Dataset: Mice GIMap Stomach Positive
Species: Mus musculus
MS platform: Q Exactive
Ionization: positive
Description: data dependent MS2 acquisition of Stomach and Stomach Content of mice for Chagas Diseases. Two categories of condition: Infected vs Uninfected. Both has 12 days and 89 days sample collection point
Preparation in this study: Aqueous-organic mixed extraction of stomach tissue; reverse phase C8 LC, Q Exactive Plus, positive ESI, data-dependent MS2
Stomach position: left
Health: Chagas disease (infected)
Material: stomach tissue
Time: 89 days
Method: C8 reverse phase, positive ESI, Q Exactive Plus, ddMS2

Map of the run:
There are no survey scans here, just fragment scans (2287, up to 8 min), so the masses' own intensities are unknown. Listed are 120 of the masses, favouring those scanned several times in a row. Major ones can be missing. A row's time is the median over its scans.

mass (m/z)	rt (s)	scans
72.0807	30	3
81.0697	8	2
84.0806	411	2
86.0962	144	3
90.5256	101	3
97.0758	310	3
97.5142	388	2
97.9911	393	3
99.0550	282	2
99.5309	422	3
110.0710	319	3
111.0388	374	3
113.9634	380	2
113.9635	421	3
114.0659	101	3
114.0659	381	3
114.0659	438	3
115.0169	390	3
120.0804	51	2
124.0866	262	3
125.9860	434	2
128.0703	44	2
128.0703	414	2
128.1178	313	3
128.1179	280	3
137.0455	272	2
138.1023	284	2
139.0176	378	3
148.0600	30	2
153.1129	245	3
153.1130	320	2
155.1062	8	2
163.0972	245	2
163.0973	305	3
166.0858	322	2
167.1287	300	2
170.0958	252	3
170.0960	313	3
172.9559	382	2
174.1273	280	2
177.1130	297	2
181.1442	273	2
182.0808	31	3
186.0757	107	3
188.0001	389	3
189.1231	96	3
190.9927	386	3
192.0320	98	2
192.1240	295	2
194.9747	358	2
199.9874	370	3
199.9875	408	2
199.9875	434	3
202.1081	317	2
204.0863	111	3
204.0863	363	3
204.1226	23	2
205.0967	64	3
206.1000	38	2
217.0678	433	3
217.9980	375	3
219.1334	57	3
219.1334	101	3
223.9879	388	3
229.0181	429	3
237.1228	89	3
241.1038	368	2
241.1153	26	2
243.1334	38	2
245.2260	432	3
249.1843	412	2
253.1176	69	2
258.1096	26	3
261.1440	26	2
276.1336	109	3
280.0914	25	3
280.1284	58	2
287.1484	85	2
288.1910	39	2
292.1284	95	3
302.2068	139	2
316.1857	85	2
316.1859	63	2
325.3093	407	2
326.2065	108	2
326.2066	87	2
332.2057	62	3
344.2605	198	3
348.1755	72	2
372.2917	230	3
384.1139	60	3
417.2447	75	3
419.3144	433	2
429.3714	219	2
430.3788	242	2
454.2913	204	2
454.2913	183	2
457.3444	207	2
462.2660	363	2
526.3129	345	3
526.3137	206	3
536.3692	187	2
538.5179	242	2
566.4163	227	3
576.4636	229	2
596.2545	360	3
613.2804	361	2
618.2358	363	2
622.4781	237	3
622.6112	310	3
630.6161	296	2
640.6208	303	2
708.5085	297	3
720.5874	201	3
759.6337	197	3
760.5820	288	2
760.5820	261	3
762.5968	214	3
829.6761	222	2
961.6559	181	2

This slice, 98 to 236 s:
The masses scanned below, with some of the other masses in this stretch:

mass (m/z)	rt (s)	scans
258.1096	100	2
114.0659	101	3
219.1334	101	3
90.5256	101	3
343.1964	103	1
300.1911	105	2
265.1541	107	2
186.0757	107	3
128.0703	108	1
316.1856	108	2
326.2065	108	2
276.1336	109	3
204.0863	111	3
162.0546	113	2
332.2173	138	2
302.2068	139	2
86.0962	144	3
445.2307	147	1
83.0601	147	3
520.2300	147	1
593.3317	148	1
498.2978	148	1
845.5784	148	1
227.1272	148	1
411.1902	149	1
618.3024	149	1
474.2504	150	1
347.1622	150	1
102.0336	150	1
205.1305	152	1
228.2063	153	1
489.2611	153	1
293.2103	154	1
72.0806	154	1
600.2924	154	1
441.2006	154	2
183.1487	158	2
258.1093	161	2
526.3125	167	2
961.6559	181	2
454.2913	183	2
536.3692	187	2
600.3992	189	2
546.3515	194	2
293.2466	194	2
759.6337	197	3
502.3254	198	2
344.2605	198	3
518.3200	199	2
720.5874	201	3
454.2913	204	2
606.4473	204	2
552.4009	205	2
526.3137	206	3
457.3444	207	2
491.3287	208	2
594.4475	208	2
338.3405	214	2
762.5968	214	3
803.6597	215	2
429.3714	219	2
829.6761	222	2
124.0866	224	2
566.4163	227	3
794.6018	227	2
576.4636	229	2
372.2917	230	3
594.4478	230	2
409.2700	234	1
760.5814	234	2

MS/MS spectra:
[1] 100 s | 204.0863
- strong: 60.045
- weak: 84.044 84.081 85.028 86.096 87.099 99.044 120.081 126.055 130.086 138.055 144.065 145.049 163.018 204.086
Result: Ion formula C8H14NO5+; adduct and structure open.
Peak assignments:
204.086 = C8H14NO5+ precursor
138.055 = C7H8NO2+
86.096 = C5H12N+
85.028 = C4H5O2+
84.081 = C5H10N+
84.044 = C4H6NO+
60.045 = C2H6NO+
Chance of each structure:
N-Acetyl-glucopyranosylamine, CC(=O)NC1OC(CO)C(O)C(O)C1O as [M+H-H2O]+: 0.08
CC1=NC2C(O1)OC(CO)C(O)C2O as [M+H]+: 0.03
CC(=O)NC1C2OCC(O2)C(O)C1O as [M+H]+: 0.03
none of these: 0.86

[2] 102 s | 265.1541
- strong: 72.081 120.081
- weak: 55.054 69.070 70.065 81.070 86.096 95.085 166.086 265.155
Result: Ion formula C14H21N2O3+; adduct and structure open. Class: Carboxylic acids and derivatives.
Peak assignments:
265.155 = C14H21N2O3+ precursor
166.086 = C9H12NO2+ loss of C5H9NO
120.081 = C8H10N+
86.096 = C5H12N+
72.081 = C4H10N+
55.054 = C4H7+

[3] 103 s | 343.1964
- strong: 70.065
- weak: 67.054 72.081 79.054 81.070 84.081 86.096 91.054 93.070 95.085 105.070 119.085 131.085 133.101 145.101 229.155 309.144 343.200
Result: C15H27N4O5+; most likely C15H26N4O5 as [M+H]+. No structure assigned.
Peak assignments:
343.200 = C15H27N4O5+ precursor
229.155 = C11H21N2O3+
145.101 = C11H13+
133.101 = C10H13+
131.085 = C10H11+
119.085 = C9H11+
105.070 = C8H9+
95.085 = C7H11+
93.070 = C7H9+
91.054 = C7H7+
86.096 = C5H12N+
84.081 = C5H10N+
81.070 = C6H9+
79.054 = C6H7+
72.081 = C4H10N+
70.065 = C4H8N+
67.054 = C5H7+

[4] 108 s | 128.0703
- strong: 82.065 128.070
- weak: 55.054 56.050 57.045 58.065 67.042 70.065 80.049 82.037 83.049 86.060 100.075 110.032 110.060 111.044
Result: Ion formula C6H10NO2+; adduct and structure open.
Peak assignments:
128.070 = C6H10NO2+ precursor
110.060 = C6H8NO+ loss of H2O
100.075 = C5H10NO+ loss of CO
86.060 = C4H8NO+ loss of C2H2O
82.065 = C5H8N+ loss of CH2O2
55.054 = C4H7+ loss of C2H3NO2

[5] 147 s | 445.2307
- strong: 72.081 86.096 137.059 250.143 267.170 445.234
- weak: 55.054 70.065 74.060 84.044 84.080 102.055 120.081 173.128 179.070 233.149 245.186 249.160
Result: [M+H]+ of C24H32N2O6; best candidate, uncertain: JBIR-94, COc1cc(CCC(=O)NCCCCNC(=O)CCc2ccc(O)c(OC)c2)ccc1O. Class: Phenols.
Peak assignments:
445.234 = C24H33N2O6+ precursor
267.170 = C14H23N2O3+
250.143 = C14H20NO3+
245.186 = C12H25N2O3+
233.149 = C10H21N2O4+
179.070 = C10H11O3+
137.059 = C8H9O2+
86.096 = C5H12N+
84.080 = C5H10N+
84.044 = C4H6NO+
72.081 = C4H10N+
70.065 = C4H8N+
Chance of each structure for C24H32N2O6 [M+H]+:
JBIR-94, COc1cc(CCC(=O)NCCCCNC(=O)CCc2ccc(O)c(OC)c2)ccc1O: 0.66
none of these: 0.34

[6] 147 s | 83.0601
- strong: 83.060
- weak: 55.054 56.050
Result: C4H7N2+; most likely C4H6N2 as [M+H]+. No structure assigned.

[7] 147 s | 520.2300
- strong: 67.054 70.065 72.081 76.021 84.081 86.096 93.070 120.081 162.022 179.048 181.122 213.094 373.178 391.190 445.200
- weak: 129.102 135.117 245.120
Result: C22H38N3O9S+; most likely C22H37N3O9S as [M+H]+. No structure assigned. Class: Carboxylic acids and derivatives. A better scan would help confirm this.
Peak assignments:
445.200 = C20H33N2O7S+ loss of C2H5NO2
391.190 = C20H29N3O3S+•
373.178 = C17H29N2O5S+
245.120 = C12H21O3S+
213.094 = C11H17O2S+
181.122 = C11H17O2+
162.022 = C5H8NO3S+
135.117 = C10H15+
129.102 = C6H13N2O+
120.081 = C8H10N+
93.070 = C7H9+
86.096 = C5H12N+
84.081 = C5H10N+
76.021 = C2H6NS+
72.081 = C4H10N+
70.065 = C4H8N+
67.054 = C5H7+

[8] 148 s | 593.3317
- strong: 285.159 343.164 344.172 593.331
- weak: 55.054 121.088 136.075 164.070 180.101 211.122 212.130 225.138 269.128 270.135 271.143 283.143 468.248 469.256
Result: C33H45N4O6+; most likely C33H44N4O6 as [M+H]+. No structure assigned. Class: Tetrapyrroles and derivatives.
Peak assignments:
593.331 = C33H45N4O6+ precursor
468.248 = C26H34N3O5+
344.172 = C19H24N2O4+•
343.164 = C19H23N2O4+
285.159 = C17H21N2O2+
283.143 = C17H19N2O2+
271.143 = C16H19N2O2+
269.128 = C16H17N2O2+
225.138 = C15H17N2+
212.130 = C14H16N2+•
211.122 = C14H15N2+
180.101 = C10H14NO2+
164.070 = C9H10NO2+
136.075 = C8H10NO+
Chance of each structure for C33H44N4O6 [M+H]+:
CCC1=C(C)C(CC2=NC(=Cc3[nH]c(CC4NC(=O)C(C)C4CC)c(C)c3CCC(=O)O)C(CCC(=O)O)=C2C)NC1=O (in silico): 0.17
none of these: 0.83

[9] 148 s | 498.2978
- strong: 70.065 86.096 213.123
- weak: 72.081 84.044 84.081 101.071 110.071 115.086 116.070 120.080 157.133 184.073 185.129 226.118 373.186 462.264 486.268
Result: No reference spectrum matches. Ranked ion formulas (unconfirmed): C25H44N3O5S+, score 0.50. Low-mass fragments fit 157.133 C8H17N2O+, 120.080 C8H10N+, 116.070 C5H10NO2+, 115.086 C5H11N2O+, 110.071 C5H8N3+, 86.096 C5H12N+, 84.044 C4H6NO+, 70.065 C4H8N+. Possible markers: 70.065 (proline immonium).

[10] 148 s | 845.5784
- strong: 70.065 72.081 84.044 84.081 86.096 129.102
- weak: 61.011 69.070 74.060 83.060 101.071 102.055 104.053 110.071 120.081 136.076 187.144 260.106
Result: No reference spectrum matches. No confident formula. Low-mass fragments fit 136.076 C8H10NO+, 129.102 C6H13N2O+, 120.081 C8H10N+, 110.071 C5H8N3+, 102.055 C4H8NO2+, 101.071 C4H9N2O+, 86.096 C5H12N+, 84.081 C5H10N+, 84.044 C4H6NO+, 83.060 C4H7N2+, 74.060 C3H8NO+, 72.081 C4H10N+, 70.065 C4H8N+, 69.070 C5H9+. Possible markers: 120.081 (phenylalanine immonium), 110.071 (histidine immonium), 86.096 (leucine or isoleucine immonium).

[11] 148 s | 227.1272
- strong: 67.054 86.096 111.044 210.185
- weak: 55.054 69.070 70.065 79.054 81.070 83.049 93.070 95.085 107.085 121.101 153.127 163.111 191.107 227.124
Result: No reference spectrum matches. No confident formula. Mass differences fit 2 H2O to 191.107, CH2O2 + H2O to 163.111, C5H8O4 to 95.085, C6H10O4 to 81.070. Low-mass fragments fit 163.111 C11H15O+, 153.127 C10H17O+, 121.101 C9H13+, 111.044 C6H7O2+, 107.085 C8H11+, 95.085 C7H11+, 93.070 C7H9+, 86.096 C5H12N+, 83.049 C5H7O+, 81.070 C6H9+, 79.054 C6H7+, 70.065 C4H8N+, 69.070 C5H9+, 67.054 C5H7+, 55.054 C4H7+. Possible markers: 86.096 (leucine or isoleucine immonium), 70.065 (proline immonium).

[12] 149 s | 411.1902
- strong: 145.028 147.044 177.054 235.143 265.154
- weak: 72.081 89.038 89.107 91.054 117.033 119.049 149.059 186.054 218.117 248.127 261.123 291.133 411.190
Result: Likely COc1cc(C=CC(=O)NCCCCNC(=O)C=Cc2ccc(O)cc2)ccc1O (C23H26N2O5, [M+H]+). Class: Cinnamic acids and derivatives.
Peak assignments:
411.190 = C23H27N2O5+ precursor
265.154 = C14H21N2O3+
235.143 = C13H19N2O2+
218.117 = C13H16NO2+
177.054 = C10H9O3+ feruloyl acylium
149.059 = C9H9O2+
147.044 = C9H7O2+ coumaroyl acylium
145.028 = C9H5O2+
119.049 = C8H7O+
117.033 = C8H5O+
91.054 = C7H7+ benzyl/tropylium
89.038 = C7H5+
72.081 = C4H10N+
Chance of each structure for C23H26N2O5 [M+H]+:
COc1cc(C=CC(=O)NCCCCNC(=O)C=Cc2ccc(O)cc2)ccc1O: 0.73
Coumaroyl feruloylputrescine, COc1cc(C=CC(=O)N(CCCCN)C(=O)C=Cc2ccc(O)cc2)ccc1O: 0.04
none of these: 0.23

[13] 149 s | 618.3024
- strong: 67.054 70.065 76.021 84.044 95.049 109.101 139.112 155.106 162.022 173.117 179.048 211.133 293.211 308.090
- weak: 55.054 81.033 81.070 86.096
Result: Ion formula probably C28H48N3O10S+.
Peak assignments:
293.211 = C18H29O3+
211.133 = C12H19O3+
173.117 = C9H17O3+
162.022 = C5H8NO3S+
155.106 = C9H15O2+
139.112 = C9H15O+
109.101 = C8H13+
95.049 = C6H7O+
86.096 = C5H12N+
84.044 = C4H6NO+
81.070 = C6H9+
81.033 = C5H5O+
76.021 = C2H6NS+
70.065 = C4H8N+
67.054 = C5H7+
55.054 = C4H7+
Chance of each structure for C28H47N3O10S [M+H]+:
CCCCCC(O)C(C=CC(=O)CCCCCCCC(=O)O)SCC(NC(=O)CCC(N)C(=O)O)C(=O)NCC(=O)O (in silico): 0.11
none of these: 0.89

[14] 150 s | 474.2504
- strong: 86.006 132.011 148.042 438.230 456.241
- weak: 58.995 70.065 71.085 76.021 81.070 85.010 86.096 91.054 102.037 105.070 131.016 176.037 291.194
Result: C23H40NO7S+; most likely C23H39NO7S as [M+H]+. No structure assigned. Class: Carboxylic acids and derivatives.
Peak assignments:
456.241 = C23H38NO6S+ loss of H2O
438.230 = C23H36NO5S+ loss of 2 H2O
291.194 = C18H27O3+
176.037 = C6H10NO3S+
148.042 = C5H10NO2S+
132.011 = C4H6NO2S+
131.016 = C5H7O2S+
105.070 = C8H9+
102.037 = C4H8NS+
91.054 = C7H7+
86.096 = C5H12N+
86.006 = C3H4NS+
85.010 = C4H5S+
81.070 = C6H9+
76.021 = C2H6NS+
71.085 = C5H11+
70.065 = C4H8N+
58.995 = C2H3S+

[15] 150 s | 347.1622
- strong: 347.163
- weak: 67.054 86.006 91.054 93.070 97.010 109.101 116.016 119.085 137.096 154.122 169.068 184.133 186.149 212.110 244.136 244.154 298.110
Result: Ion formula probably C15H27N2O5S+. This spectrum alone may not be enough to confirm it.
Peak assignments:
347.163 = C15H27N2O5S+ precursor
298.110 = C14H20NO4S+
244.154 = C12H22NO4+
244.136 = C12H22NO2S+
212.110 = C11H18NOS+
186.149 = C10H20NO2+
184.133 = C10H18NO2+
169.068 = C9H13OS+
154.122 = C9H16NO+
137.096 = C9H13O+
119.085 = C9H11+
116.016 = C4H6NOS+
109.101 = C8H13+
97.010 = C5H5S+
93.070 = C7H9+
91.054 = C7H7+
86.006 = C3H4NS+
67.054 = C5H7+

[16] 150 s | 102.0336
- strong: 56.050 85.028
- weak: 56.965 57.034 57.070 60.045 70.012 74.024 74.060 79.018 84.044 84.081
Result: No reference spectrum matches. No confident formula.

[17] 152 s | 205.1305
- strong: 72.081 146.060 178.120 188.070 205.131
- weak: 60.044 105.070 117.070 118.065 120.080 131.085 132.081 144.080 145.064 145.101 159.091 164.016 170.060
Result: Ion formula probably C10H18N2NaO+.

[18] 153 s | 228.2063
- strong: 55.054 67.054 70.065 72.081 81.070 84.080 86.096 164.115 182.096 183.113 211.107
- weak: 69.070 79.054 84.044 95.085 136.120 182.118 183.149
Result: Ion formula C12H26N3O+; adduct and structure open. A better scan would help confirm this.
Peak assignments:
183.149 = C10H19N2O+ loss of C2H7N
95.085 = C7H11+
86.096 = C5H12N+
84.080 = C5H10N+
84.044 = C4H6NO+
81.070 = C6H9+
79.054 = C6H7+
72.081 = C4H10N+
70.065 = C4H8N+
69.070 = C5H9+
67.054 = C5H7+
55.054 = C4H7+

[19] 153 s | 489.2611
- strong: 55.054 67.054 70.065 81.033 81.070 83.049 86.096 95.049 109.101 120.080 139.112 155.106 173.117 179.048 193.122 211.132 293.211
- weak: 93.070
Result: Ion formula probably C23H41N2O7S+. This ion alone may not settle the call.
Peak assignments:
293.211 = C18H29O3+
211.132 = C12H19O3+
193.122 = C12H17O2+
173.117 = C9H17O3+
155.106 = C9H15O2+
139.112 = C9H15O+
120.080 = C8H10N+
109.101 = C8H13+
95.049 = C6H7O+
93.070 = C7H9+
86.096 = C5H12N+
83.049 = C5H7O+
81.070 = C6H9+
81.033 = C5H5O+
70.065 = C4H8N+
67.054 = C5H7+
55.054 = C4H7+

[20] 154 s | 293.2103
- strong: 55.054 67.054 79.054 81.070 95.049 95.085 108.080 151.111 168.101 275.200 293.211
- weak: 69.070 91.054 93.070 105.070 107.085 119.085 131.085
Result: Ion formula C18H29O3+; adduct and structure open. Class: Fatty Acyls.
Peak assignments:
293.211 = C18H29O3+ precursor
275.200 = C18H27O2+ loss of H2O
151.111 = C10H15O+
131.085 = C10H11+
119.085 = C9H11+
107.085 = C8H11+
105.070 = C8H9+
95.085 = C7H11+
95.049 = C6H7O+
93.070 = C7H9+
91.054 = C7H7+
81.070 = C6H9+
79.054 = C6H7+
69.070 = C5H9+
67.054 = C5H7+
55.054 = C4H7+

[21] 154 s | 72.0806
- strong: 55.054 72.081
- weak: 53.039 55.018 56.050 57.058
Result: Ion formula C4H10N+; adduct and structure open. Possibly formed in the source.
Peak assignments:
72.081 = C4H10N+ precursor
56.050 = C3H6N+ loss of CH4
55.054 = C4H7+ loss of NH3

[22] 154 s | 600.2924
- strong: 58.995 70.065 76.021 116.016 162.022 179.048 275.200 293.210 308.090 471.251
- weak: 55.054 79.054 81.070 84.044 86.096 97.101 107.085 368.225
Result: Ion formula probably C28H46N3O9S+. Class: Carboxylic acids and derivatives.
Peak assignments:
471.251 = C23H39N2O6S+
368.225 = C20H34NO3S+
293.210 = C18H29O3+
275.200 = C18H27O2+
162.022 = C5H8NO3S+
116.016 = C4H6NOS+
107.085 = C8H11+
97.101 = C7H13+
86.096 = C5H12N+
84.044 = C4H6NO+
81.070 = C6H9+
79.054 = C6H7+
76.021 = C2H6NS+
70.065 = C4H8N+
58.995 = C2H3S+
55.054 = C4H7+

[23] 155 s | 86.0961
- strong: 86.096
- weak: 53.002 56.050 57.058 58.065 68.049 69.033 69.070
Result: C5H12N+; most likely C5H11N as [M+H]+. No structure assigned.
Peak assignments:
86.096 = C5H12N+ precursor
69.070 = C5H9+ loss of NH3
58.065 = C3H8N+ loss of C2H4
56.050 = C3H6N+ loss of C2H6
Chance of each structure for C5H11N [M+H]+:
pentan-2-imine, CCCC(C)=N: 0.07
Piperidine, C1CCNCC1: 0.07
none of these: 0.86

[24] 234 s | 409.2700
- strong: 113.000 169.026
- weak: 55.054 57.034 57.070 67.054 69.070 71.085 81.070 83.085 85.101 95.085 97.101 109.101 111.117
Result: C20H42O6P+; most likely C20H41O6P as [M+H]+. No structure assigned.
Peak assignments:
169.026 = C4H10O5P+
113.000 = CH6O4P+
109.101 = C8H13+
97.101 = C7H13+
95.085 = C7H11+
83.085 = C6H11+
81.070 = C6H9+
71.085 = C5H11+
69.070 = C5H9+
57.070 = C4H9+
57.034 = C3H5O+
55.054 = C4H7+
Chance of each structure for C20H41O6P [M+H]+:
CCCCCCCCCCCCCCCC1OCC(COP(=O)(O)OC)O1 (in silico): 0.19
none of these: 0.81

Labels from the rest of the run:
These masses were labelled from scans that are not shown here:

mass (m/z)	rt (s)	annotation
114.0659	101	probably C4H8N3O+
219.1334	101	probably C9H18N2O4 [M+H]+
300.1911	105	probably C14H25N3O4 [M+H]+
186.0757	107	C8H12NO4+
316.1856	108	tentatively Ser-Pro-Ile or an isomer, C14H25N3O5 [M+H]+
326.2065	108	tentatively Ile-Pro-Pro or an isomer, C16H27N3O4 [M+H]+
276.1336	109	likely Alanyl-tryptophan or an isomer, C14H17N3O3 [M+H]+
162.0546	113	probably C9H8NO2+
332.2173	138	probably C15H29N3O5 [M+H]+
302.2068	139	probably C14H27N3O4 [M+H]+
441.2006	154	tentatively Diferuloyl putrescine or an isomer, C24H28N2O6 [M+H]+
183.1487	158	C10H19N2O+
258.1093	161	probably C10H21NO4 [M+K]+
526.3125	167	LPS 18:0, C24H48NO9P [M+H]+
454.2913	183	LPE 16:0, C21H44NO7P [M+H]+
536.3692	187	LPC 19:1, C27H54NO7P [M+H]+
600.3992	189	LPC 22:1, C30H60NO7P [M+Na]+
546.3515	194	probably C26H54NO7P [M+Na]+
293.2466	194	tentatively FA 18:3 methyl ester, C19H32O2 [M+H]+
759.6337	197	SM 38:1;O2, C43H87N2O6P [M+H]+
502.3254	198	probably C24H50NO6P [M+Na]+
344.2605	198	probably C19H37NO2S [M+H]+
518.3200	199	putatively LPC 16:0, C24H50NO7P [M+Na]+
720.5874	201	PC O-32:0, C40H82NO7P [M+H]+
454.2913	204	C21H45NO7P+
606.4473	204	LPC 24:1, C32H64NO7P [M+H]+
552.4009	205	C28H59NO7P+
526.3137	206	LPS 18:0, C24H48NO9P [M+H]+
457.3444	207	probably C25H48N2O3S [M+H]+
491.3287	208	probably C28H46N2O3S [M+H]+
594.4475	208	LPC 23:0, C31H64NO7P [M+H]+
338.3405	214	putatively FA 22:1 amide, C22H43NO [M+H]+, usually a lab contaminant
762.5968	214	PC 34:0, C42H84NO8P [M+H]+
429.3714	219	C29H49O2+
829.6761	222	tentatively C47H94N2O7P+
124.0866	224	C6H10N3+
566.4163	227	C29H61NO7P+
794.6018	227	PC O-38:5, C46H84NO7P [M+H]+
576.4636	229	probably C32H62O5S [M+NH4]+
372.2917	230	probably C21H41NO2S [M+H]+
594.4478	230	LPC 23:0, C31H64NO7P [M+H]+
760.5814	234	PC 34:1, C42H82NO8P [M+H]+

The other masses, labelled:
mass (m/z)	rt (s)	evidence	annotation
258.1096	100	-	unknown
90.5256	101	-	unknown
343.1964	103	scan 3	probably C15H26N4O5 [M+H]+
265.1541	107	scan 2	C14H21N2O3+
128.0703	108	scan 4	C6H10NO2+
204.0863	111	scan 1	C8H14NO5+
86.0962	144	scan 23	probably C5H11N [M+H]+
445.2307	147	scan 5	tentatively JBIR-94, C24H32N2O6 [M+H]+
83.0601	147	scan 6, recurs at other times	probably C4H6N2 [M+H]+ (perhaps background, or a peak's tail)
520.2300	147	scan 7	probably C22H37N3O9S [M+H]+
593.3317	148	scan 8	probably C33H44N4O6 [M+H]+
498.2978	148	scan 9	unknown
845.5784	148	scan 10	unknown
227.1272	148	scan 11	unknown
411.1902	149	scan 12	likely COc1cc(C=CC(=O)NCCCCNC(=O)C=Cc2ccc(O)cc2)ccc1O, C23H26N2O5 [M+H]+
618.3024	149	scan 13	tentatively C28H48N3O10S+
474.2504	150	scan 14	probably C23H39NO7S [M+H]+
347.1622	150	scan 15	tentatively C15H27N2O5S+
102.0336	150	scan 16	unknown
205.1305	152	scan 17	tentatively C10H18N2NaO+
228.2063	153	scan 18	probably C12H26N3O+
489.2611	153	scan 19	tentatively C23H41N2O7S+
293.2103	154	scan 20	C18H29O3+
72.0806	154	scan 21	C4H10N+
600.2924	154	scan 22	tentatively C28H46N3O9S+
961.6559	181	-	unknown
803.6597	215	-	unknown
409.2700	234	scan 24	probably C20H41O6P [M+H]+